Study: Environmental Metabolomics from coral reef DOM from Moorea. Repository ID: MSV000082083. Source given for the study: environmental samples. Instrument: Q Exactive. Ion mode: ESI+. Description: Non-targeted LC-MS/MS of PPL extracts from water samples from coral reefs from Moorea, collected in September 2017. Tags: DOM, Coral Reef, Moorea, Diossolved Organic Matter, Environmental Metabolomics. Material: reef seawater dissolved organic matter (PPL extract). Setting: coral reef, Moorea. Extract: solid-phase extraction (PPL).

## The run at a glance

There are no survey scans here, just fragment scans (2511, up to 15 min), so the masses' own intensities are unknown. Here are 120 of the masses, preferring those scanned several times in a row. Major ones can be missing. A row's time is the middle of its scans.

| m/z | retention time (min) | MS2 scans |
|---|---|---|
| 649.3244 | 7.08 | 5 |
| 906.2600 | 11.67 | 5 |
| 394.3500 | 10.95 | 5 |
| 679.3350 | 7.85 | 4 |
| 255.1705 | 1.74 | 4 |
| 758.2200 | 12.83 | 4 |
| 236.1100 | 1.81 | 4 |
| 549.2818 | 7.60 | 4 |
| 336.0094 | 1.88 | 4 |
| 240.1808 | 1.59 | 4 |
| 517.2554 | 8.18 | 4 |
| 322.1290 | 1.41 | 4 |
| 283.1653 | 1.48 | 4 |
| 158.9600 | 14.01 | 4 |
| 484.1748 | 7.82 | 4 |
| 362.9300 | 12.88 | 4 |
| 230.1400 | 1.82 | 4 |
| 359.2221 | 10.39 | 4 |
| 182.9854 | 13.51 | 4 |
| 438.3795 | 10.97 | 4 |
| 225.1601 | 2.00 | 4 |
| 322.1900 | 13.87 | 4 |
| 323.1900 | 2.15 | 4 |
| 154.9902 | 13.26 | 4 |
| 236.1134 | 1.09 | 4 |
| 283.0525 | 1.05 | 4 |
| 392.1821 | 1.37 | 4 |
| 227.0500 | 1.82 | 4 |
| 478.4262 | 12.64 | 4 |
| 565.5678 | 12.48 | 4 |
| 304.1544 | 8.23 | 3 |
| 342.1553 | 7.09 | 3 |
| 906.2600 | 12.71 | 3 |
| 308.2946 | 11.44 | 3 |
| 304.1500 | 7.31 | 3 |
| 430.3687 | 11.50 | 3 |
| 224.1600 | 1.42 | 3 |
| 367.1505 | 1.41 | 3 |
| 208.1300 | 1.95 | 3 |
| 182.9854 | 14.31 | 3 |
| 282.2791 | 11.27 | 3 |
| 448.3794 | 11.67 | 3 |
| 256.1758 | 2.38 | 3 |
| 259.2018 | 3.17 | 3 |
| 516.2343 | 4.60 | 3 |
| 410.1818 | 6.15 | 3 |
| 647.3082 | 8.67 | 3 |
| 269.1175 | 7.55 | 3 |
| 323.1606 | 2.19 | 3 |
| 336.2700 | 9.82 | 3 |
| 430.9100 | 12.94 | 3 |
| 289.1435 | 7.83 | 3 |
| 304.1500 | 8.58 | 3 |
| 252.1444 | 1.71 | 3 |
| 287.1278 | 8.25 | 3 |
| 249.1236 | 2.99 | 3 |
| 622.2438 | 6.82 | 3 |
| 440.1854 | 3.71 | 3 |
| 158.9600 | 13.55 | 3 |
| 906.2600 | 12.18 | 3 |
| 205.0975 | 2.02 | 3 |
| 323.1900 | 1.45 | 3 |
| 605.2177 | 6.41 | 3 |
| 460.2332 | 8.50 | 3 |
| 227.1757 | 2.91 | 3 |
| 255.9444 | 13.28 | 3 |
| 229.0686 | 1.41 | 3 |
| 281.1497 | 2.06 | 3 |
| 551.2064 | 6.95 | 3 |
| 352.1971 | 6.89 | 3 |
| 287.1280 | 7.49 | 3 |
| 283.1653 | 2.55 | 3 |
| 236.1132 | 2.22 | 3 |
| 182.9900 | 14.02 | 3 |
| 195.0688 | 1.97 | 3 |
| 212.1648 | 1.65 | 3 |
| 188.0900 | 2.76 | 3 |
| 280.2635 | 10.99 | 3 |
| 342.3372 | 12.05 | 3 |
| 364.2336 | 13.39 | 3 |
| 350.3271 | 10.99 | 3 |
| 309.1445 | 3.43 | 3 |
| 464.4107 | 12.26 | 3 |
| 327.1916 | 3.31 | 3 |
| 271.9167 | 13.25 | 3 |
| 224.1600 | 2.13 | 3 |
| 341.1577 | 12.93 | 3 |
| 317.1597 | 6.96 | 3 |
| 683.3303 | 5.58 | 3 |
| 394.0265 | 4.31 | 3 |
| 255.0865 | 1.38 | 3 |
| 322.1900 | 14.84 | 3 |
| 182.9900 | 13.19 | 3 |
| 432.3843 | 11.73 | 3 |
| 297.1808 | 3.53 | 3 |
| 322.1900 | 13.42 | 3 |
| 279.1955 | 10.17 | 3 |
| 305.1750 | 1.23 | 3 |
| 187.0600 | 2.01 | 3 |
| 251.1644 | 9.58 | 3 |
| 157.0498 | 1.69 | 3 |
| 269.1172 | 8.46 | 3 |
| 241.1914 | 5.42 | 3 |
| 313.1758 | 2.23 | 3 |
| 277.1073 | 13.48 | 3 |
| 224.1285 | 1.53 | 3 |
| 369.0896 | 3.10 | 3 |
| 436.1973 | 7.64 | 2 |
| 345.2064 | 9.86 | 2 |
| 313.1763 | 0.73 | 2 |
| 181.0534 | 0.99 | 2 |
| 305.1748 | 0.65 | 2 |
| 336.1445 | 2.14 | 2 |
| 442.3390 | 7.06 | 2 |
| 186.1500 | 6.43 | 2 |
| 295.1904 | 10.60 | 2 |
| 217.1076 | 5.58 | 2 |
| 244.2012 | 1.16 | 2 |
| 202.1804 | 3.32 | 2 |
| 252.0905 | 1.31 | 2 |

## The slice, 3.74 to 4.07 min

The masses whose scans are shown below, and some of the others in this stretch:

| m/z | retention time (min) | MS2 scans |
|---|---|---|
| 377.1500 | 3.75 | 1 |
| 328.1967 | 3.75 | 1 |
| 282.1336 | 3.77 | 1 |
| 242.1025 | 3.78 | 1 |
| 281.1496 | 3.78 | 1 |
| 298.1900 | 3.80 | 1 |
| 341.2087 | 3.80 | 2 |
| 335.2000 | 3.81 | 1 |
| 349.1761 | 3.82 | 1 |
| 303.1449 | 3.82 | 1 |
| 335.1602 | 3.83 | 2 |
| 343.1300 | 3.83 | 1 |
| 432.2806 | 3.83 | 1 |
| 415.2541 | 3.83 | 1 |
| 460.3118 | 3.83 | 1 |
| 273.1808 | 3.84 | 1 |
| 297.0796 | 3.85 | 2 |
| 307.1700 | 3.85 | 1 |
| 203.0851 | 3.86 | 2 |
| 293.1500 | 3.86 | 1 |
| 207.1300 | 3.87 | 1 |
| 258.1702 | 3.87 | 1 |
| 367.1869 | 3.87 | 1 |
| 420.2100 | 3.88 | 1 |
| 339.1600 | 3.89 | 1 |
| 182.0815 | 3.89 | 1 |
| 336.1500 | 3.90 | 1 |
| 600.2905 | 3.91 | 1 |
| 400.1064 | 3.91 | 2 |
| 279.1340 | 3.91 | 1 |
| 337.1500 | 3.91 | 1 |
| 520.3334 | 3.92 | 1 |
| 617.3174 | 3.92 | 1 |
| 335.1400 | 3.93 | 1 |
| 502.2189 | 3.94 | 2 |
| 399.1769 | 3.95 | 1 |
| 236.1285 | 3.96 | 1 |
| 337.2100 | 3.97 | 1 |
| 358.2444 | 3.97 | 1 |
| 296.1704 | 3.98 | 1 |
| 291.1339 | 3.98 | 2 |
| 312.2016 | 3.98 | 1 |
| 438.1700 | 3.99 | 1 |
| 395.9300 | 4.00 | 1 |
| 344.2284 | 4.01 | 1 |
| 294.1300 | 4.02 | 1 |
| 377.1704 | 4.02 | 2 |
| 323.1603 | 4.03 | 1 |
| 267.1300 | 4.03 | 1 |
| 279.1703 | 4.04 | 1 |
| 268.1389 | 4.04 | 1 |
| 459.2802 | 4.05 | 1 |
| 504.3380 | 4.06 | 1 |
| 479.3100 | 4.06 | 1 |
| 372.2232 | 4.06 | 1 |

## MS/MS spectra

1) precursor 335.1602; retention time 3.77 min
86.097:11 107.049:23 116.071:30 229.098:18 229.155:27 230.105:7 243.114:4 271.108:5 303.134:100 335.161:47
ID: Ion formula probably C17H23N2O5+.
Assigned peaks:
  86.097 C5H12N+
  107.049 C7H7O+
  116.071 C5H10NO2+
  229.098 C13H13N2O2+
  271.108 C15H15N2O3+
  303.134 C16H19N2O4+ (CH4O lost)
  335.161 C17H23N2O5+ (precursor)

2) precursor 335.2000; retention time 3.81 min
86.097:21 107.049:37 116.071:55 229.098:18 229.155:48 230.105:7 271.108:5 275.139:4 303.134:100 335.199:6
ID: By mass alone: 116.071 C5H10NO2+, 107.049 C7H7O+, 86.097 C5H12N+.

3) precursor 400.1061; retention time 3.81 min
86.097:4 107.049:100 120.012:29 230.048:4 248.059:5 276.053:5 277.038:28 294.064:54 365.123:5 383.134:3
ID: Level 4: C17H22NO8S+.
Assigned peaks:
  107.049 C7H7O+
  230.048 C9H12NO4S+
  248.059 C9H14NO5S+
  276.053 C10H14NO6S+
  277.038 C10H13O7S+
  294.064 C10H16NO7S+

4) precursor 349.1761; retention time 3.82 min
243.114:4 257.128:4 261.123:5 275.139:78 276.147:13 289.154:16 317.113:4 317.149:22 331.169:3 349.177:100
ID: Ion formula probably C18H25N2O5+.
Assigned peaks:
  257.128 C15H17N2O2+ (C3H8O3 lost)
  261.123 C14H17N2O3+ (C4H8O2 lost)
  275.139 C15H19N2O3+ (C3H6O2 lost)
  276.147 C15H20N2O3+•
  289.154 C16H21N2O3+ (C2H4O2 lost)
  317.149 C17H21N2O4+ (CH4O lost)
  349.177 C18H25N2O5+ (precursor)

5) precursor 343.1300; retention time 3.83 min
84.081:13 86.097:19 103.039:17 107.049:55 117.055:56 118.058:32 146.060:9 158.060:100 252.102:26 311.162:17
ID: By mass alone: 117.055 C5H9O3+, 107.049 C7H7O+, 103.039 C4H7O3+, 86.097 C5H12N+, 84.081 C5H10N+.

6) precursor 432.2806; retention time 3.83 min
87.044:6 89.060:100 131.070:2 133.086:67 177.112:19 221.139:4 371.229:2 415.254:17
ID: Likely Nonaethylene glycol, OCCOCCOCCOCCOCCOCCOCCOCCOCCO (C18H38O10, [M+NH4]+).
Chance of each structure for C18H38O10 [M+NH4]+:
  Nonaethylene glycol, OCCOCCOCCOCCOCCOCCOCCOCCOCCO (0.88)
  none of these (0.12)
Assigned peaks:
  87.044 C4H7O2+
  89.060 C4H9O2+ from *CCOCCO
  133.086 C6H13O3+ from *CCOCCOCCO
  177.112 C8H17O4+ from *CCOCCOCCOCCO
  415.254 C18H39O10+ (NH3 lost)

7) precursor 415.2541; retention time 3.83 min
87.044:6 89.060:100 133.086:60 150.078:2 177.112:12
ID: Comes out with scan 6, and the two masses fit one molecule, C18H38O10, as [M+NH4]+ there and [M+H]+ here. Tentative: Nonaethylene glycol (C18H38O10, [M+H]+), OCCOCCOCCOCCOCCOCCOCCOCCOCCO, or a close isomer.
Assigned peaks:
  87.044 C4H7O2+
  89.060 C4H9O2+
  133.086 C6H13O3+
  177.112 C8H17O4+

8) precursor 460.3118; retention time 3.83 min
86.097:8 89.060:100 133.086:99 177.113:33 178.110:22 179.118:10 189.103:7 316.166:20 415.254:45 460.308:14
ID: Tentatively PEG-10EO, CCOCCOCCOCCOCCOCCOCCOCCOCCOCCO (C20H42O10, [M+NH4]+).
Chance of each structure for C20H42O10 [M+NH4]+:
  PEG-10EO, CCOCCOCCOCCOCCOCCOCCOCCOCCOCCO (0.52)
  none of these (0.48)
Assigned peaks:
  89.060 C4H9O2+
  133.086 C6H13O3+
  177.113 C8H17O4+
  415.254 C18H39O10+ (C2H7N lost)
  460.308 C20H46NO10+ (precursor)

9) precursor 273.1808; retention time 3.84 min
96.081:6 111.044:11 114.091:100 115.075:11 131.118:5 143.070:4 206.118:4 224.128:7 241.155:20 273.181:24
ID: C13H25N2O4+; most likely C13H24N2O4 as [M+H]+. No structure assigned.
Chance of each structure for C13H24N2O4 [M+H]+:
  NC(=O)CCCCCNC(=O)CCCCCC(=O)O (in silico) (0.07)
  COC(=O)CCCCC(=O)NCCCCCC(N)=O (in silico) (0.05)
  none of these (0.88)
Assigned peaks:
  96.081 C6H10N+
  111.044 C6H7O2+
  114.091 C6H12NO+
  115.075 C6H11O2+
  131.118 C6H15N2O+
  206.118 C12H16NO2+
  224.128 C12H18NO3+
  241.155 C12H21N2O3+ (CH4O lost)
  273.181 C13H25N2O4+ (precursor)

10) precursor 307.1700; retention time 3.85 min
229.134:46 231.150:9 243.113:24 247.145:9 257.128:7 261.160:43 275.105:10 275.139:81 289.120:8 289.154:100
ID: Likely calcium adduct ion: CaC15H27N2O2+.

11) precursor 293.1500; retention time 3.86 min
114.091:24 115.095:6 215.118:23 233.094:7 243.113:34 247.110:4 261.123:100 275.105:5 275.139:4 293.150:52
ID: C15H21N2O4+; most likely C15H20N2O4 as [M+H]+. No structure assigned.
Assigned peaks:
  114.091 C6H12NO+
  215.118 C13H15N2O+ (C2H6O3 lost)
  243.113 C14H15N2O2+
  261.123 C14H17N2O3+ (CH4O lost)
  293.150 C15H21N2O4+ (precursor)

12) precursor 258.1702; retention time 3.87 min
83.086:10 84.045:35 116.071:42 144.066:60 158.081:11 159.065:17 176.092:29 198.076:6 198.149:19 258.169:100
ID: C13H24NO4+; most likely C13H23NO4 as [M+H]+. No structure assigned.
Chance of each structure for C13H23NO4 [M+H]+:
  COC(=O)CCC(NC1CCCCC1)C(=O)OC (in silico) (0.19)
  none of these (0.81)
Assigned peaks:
  83.086 C6H11+
  84.045 C4H6NO+
  116.071 C5H10NO2+
  144.066 C6H10NO3+
  158.081 C7H12NO3+
  159.065 C7H11O4+ (C6H13N lost)
  176.092 C7H14NO4+ (C6H10 lost)
  198.149 C11H20NO2+ (C2H4O2 lost)
  258.169 C13H24NO4+ (precursor)

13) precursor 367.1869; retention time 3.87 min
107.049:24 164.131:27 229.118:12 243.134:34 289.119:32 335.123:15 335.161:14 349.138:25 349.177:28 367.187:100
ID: Ion formula probably C18H27N2O6+.
Assigned peaks:
  107.049 C7H7O+
  164.131 C10H16N2+•
  229.118 C10H17N2O4+
  243.134 C11H19N2O4+
  289.119 C15H17N2O4+
  335.161 C17H23N2O5+ (CH4O lost)
  349.177 C18H25N2O5+ (H2O lost)
  367.187 C18H27N2O6+ (precursor)

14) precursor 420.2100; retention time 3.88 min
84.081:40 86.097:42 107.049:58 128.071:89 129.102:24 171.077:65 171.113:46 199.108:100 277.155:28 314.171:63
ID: By mass alone: 171.113 C8H15N2O2+, 171.077 C7H11N2O3+, 129.102 C6H13N2O+, 128.071 C6H10NO2+, 107.049 C7H7O+, 86.097 C5H12N+, 84.081 C5H10N+.

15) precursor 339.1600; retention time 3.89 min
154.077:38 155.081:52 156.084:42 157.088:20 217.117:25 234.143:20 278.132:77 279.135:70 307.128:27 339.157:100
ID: Unknown.

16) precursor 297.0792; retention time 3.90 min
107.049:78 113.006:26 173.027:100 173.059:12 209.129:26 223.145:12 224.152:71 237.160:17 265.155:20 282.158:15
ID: By mass alone: 107.049 C7H7O+.

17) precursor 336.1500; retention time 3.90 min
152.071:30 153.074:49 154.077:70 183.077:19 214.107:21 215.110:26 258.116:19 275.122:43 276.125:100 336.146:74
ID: Unknown.

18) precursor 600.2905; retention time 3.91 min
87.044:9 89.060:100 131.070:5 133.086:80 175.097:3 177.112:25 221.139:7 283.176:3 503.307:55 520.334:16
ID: Tentatively O=S(=O)(O)OCCOCCOCCOCCOCCOCCOCCOCCOCCOCCOCCO (C22H46O15S, [M+NH4]+).
Chance of each structure for C22H46O15S [M+NH4]+:
  O=S(=O)(O)OCCOCCOCCOCCOCCOCCOCCOCCOCCOCCOCCO (0.67)
  none of these (0.33)
Assigned peaks:
  87.044 C4H7O2+
  89.060 C4H9O2+
  131.070 C6H11O3+
  133.086 C6H13O3+
  177.112 C8H17O4+
  221.139 C10H21O5+
  503.307 C22H47O12+ (H3NO3S lost)

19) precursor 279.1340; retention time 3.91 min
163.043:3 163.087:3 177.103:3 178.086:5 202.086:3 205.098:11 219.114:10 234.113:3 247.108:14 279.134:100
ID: Composition C14H19N2O4+; not identified further.
Assigned peaks:
  163.087 C9H11N2O+
  177.103 C10H13N2O+
  178.086 C10H12NO2+
  202.086 C12H12NO2+ (C2H7NO2 lost)
  205.098 C11H13N2O2+ (C3H6O2 lost)
  219.114 C12H15N2O2+ (C2H4O2 lost)
  234.113 C13H16NO3+ (CH3NO lost)
  247.108 C13H15N2O3+ (CH4O lost)
  279.134 C14H19N2O4+ (precursor)

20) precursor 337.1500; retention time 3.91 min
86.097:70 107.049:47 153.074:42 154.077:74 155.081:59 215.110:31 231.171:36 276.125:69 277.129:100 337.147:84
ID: Mass differences fit C2H4O2 to 277.129. By mass alone: 107.049 C7H7O+, 86.097 C5H12N+.

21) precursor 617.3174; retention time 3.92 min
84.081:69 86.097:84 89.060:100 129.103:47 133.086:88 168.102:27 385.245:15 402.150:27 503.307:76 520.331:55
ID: Ion formula probably C22H53N2O15S+. This ion alone may not settle the call.
Assigned peaks:
  84.081 C5H10N+
  86.097 C5H12N+
  89.060 C4H9O2+
  129.103 C6H13N2O+
  133.086 C6H13O3+
  168.102 C9H14NO2+

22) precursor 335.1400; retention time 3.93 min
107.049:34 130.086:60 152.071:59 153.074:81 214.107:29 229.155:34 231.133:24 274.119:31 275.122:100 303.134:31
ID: By mass alone: 152.071 C8H10NO2+, 130.086 C6H12NO2+, 107.049 C7H7O+.

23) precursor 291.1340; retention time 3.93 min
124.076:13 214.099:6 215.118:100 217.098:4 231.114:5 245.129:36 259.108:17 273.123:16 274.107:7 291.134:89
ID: Composition C15H19N2O4+; not identified further.
Assigned peaks:
  124.076 C7H10NO+
  215.118 C13H15N2O+ (C2H4O3 lost)
  217.098 C12H13N2O2+ (C3H6O2 lost)
  231.114 C13H15N2O2+ (C2H4O2 lost)
  245.129 C14H17N2O2+ (CH2O2 lost)
  259.108 C14H15N2O3+ (CH4O lost)
  273.123 C15H17N2O3+ (H2O lost)
  274.107 C15H16NO4+ (NH3 lost)
  291.134 C15H19N2O4+ (precursor)

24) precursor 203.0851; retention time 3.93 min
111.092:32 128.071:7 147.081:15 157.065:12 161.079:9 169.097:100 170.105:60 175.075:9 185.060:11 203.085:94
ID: Ion formula probably C8H15N2O2S+.
Assigned peaks:
  111.092 C6H11N2+ (C2H4O2S lost)
  128.071 C6H10NO2+ (C2H5NS lost)
  169.097 C8H13N2O2+ (H2S lost)
  203.085 C8H15N2O2S+ (precursor)

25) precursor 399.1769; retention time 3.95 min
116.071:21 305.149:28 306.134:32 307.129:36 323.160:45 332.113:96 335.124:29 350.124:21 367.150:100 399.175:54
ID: Ion formula probably C18H27N2O8+.
Assigned peaks:
  116.071 C5H10NO2+
  305.149 C16H21N2O4+ (C2H6O4 lost)
  306.134 C16H20NO5+ (C2H7NO3 lost)
  307.129 C15H19N2O5+ (C3H8O3 lost)
  323.160 C16H23N2O5+ (C2H4O3 lost)
  332.113 C17H18NO6+
  335.124 C16H19N2O6+
  350.124 C17H20NO7+
  367.150 C17H23N2O7+ (CH4O lost)
  399.175 C18H27N2O8+ (precursor)

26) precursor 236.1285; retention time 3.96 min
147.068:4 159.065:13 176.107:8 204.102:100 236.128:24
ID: C13H18NO3+; most likely C13H17NO3 as [M+H]+. No structure assigned.
Assigned peaks:
  176.107 C11H14NO+ (C2H4O2 lost)
  204.102 C12H14NO2+ (CH4O lost)
  236.128 C13H18NO3+ (precursor)

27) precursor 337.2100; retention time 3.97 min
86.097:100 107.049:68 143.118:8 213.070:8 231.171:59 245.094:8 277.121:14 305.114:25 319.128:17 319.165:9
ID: By mass alone: 143.118 C7H15N2O+, 107.049 C7H7O+, 86.097 C5H12N+.

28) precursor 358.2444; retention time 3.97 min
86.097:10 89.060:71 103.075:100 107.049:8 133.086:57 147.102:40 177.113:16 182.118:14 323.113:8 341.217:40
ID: Likely COCCOCCOCCOCCOCCOCCOCCO (C15H32O8, [M+NH4]+). Class: Organooxygen compounds.
Chance of each structure for C15H32O8 [M+NH4]+:
  COCCOCCOCCOCCOCCOCCOCCO (0.73)
  none of these (0.27)
Assigned peaks:
  89.060 C4H9O2+
  103.075 C5H11O2+ from *CCOCCOC
  107.049 C7H7O+
  133.086 C6H13O3+
  147.102 C7H15O3+ from *CCOCCOCCOC
  177.113 C8H17O4+
  182.118 C10H16NO2+
  341.217 C15H33O8+ (NH3 lost)

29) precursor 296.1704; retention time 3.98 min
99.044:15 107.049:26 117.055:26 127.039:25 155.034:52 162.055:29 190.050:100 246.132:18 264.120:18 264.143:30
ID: Ion formula probably C12H26NO7+. A better scan would help confirm this.
Assigned peaks:
  99.044 C5H7O2+
  107.049 C7H7O+
  117.055 C5H9O3+
  127.039 C6H7O3+
  155.034 C7H7O4+
  162.055 C9H8NO2+

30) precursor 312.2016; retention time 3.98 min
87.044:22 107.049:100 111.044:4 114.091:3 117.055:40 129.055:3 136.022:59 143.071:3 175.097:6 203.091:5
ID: C13H30NO7+; most likely C13H26O7 as [M+NH4]+. No structure assigned. A better scan would help confirm this.
Assigned peaks:
  87.044 C4H7O2+
  107.049 C7H7O+
  117.055 C5H9O3+

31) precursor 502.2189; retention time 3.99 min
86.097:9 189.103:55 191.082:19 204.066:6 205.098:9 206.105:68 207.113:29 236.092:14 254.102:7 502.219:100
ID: Candidate ion formulas, none certain: C25H32N3O8+, score 0.36. By mass alone: 86.097 C5H12N+.

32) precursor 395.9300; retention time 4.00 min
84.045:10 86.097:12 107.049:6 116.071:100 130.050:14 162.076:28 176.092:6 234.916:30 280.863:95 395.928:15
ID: By mass alone: 162.076 C6H12NO4+, 130.050 C5H8NO3+, 116.071 C5H10NO2+, 107.049 C7H7O+, 86.097 C5H12N+, 84.045 C4H6NO+.

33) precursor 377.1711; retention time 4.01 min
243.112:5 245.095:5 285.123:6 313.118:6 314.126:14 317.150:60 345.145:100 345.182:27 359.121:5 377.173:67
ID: C19H25N2O6+; most likely C19H24N2O6 as [M+H]+. No structure assigned.
Assigned peaks:
  243.112 C14H15N2O2+
  285.123 C16H17N2O3+ (C3H8O3 lost)
  313.118 C17H17N2O4+
  314.126 C17H18N2O4+•
  317.150 C17H21N2O4+ (C2H4O2 lost)
  345.145 C18H21N2O5+ (CH4O lost)
  377.173 C19H25N2O6+ (precursor)

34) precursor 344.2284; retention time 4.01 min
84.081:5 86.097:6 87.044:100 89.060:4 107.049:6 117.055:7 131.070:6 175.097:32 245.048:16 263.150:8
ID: Tentatively heptaethylene glycol, OCCOCCOCCOCCOCCOCCOCCO (C14H30O8, [M+NH4]+).
Chance of each structure for C14H30O8 [M+NH4]+:
  heptaethylene glycol, OCCOCCOCCOCCOCCOCCOCCO (0.66)
  none of these (0.34)
Assigned peaks:
  87.044 C4H7O2+
  89.060 C4H9O2+
  107.049 C7H7O+
  117.055 C5H9O3+
  131.070 C6H11O3+
  175.097 C8H15O4+
  263.150 C12H23O6+

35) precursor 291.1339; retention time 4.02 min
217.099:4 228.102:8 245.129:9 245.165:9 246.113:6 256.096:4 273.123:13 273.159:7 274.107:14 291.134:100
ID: Composition C15H19N2O4+; not identified further.
Assigned peaks:
  228.102 C14H14NO2+ (CH5NO2 lost)
  245.129 C14H17N2O2+ (CH2O2 lost)
  246.113 C14H16NO3+ (CH3NO lost)
  256.096 C15H14NO3+ (H2O + NH3 lost)
  273.123 C15H17N2O3+ (H2O lost)
  274.107 C15H16NO4+ (NH3 lost)
  291.134 C15H19N2O4+ (precursor)

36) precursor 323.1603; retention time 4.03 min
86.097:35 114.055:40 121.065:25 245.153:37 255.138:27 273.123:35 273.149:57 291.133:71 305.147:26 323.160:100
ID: Ion formula probably C16H23N2O5+.
Assigned peaks:
  86.097 C5H12N+
  114.055 C5H8NO2+
  121.065 C8H9O+
  273.123 C15H17N2O3+
  323.160 C16H23N2O5+ (precursor)

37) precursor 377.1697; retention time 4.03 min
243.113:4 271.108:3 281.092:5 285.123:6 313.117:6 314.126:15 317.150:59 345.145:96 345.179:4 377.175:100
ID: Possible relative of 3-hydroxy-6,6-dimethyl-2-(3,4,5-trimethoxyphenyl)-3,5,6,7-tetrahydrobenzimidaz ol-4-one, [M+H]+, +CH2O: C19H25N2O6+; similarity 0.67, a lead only. Candidate ion formulas, none certain: C19H25N2O6+, score 0.17. Mass differences fit C2H4O2 to 317.150.

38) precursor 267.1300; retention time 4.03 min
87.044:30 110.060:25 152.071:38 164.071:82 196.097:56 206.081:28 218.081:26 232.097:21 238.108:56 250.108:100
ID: By mass alone: 110.060 C6H8NO+, 87.044 C4H7O2+.

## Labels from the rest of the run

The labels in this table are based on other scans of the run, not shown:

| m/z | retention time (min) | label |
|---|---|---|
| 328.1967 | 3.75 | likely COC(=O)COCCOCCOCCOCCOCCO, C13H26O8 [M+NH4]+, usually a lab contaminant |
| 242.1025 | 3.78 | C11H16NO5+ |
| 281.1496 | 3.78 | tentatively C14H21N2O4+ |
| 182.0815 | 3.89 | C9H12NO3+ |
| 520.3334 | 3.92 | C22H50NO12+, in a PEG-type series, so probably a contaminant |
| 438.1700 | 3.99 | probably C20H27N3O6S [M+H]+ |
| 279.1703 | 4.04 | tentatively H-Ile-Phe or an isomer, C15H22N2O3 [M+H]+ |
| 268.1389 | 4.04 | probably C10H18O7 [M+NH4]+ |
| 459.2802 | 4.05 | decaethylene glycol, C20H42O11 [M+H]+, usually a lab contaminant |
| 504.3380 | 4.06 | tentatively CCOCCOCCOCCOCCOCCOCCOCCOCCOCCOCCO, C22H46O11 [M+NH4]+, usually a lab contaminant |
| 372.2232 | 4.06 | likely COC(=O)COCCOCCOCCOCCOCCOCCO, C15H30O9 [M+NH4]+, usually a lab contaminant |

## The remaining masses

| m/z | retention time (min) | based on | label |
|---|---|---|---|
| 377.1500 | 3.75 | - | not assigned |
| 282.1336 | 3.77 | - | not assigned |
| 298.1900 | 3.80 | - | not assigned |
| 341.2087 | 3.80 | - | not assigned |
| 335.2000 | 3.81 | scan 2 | not assigned |
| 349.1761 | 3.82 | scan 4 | tentatively C18H25N2O5+ |
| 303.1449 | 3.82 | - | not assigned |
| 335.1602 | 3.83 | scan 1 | tentatively C17H23N2O5+ |
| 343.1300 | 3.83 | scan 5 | not assigned |
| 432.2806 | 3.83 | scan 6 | likely Nonaethylene glycol, C18H38O10 [M+NH4]+, usually a lab contaminant |
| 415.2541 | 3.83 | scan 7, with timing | probably [M+H]+ of the molecule that gives 432.2806 (likely Nonaethylene glycol), usually a lab contaminant |
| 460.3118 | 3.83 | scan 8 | tentatively PEG-10EO, C20H42O10 [M+NH4]+, usually a lab contaminant |
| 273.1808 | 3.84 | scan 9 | probably C13H24N2O4 [M+H]+ |
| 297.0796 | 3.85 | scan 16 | not assigned |
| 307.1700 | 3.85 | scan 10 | probably a calcium adduct ion |
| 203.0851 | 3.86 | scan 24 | tentatively C8H15N2O2S+ |
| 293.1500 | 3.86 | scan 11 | probably C15H20N2O4 [M+H]+ |
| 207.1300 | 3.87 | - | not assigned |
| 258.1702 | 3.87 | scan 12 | probably C13H23NO4 [M+H]+ |
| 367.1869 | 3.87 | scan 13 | tentatively C18H27N2O6+ |
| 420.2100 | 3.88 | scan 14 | not assigned |
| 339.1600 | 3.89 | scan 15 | not assigned |
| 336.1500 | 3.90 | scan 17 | not assigned |
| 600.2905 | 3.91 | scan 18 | tentatively O=S(=O)(O)OCCOCCOCCOCCOCCOCCOCCOCCOCCOCCOCCO, C22H46O15S [M+NH4]+, usually a lab contaminant |
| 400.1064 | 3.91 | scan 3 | C17H22NO8S+ |
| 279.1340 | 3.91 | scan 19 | C14H19N2O4+ |
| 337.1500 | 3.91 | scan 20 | not assigned |
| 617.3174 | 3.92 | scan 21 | tentatively C22H53N2O15S+ |
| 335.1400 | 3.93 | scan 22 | not assigned |
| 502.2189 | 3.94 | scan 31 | not assigned |
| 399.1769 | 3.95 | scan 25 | tentatively C18H27N2O8+ |
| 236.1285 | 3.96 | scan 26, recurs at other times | probably C13H17NO3 [M+H]+ (perhaps background, or a peak's tail) |
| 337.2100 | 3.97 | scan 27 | not assigned |
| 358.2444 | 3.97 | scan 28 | likely COCCOCCOCCOCCOCCOCCOCCO, C15H32O8 [M+NH4]+, usually a lab contaminant |
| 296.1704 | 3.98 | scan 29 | tentatively C12H26NO7+ |
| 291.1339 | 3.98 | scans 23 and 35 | C15H19N2O4+ |
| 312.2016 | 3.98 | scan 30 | probably C13H26O7 [M+NH4]+ |
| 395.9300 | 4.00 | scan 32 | not assigned |
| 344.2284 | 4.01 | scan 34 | tentatively heptaethylene glycol, C14H30O8 [M+NH4]+, usually a lab contaminant |
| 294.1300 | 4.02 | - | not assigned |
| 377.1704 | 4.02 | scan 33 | probably C19H24N2O6 [M+H]+ |
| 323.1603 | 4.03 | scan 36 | tentatively C16H23N2O5+ |
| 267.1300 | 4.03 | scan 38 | not assigned |
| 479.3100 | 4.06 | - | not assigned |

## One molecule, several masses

- At 3.83 min, 2 masses probably come from one molecule, likely Nonaethylene glycol (C18H38O10), usually a lab contaminant: 432.2806 [M+NH4]+ and 415.2541 [M+H]+.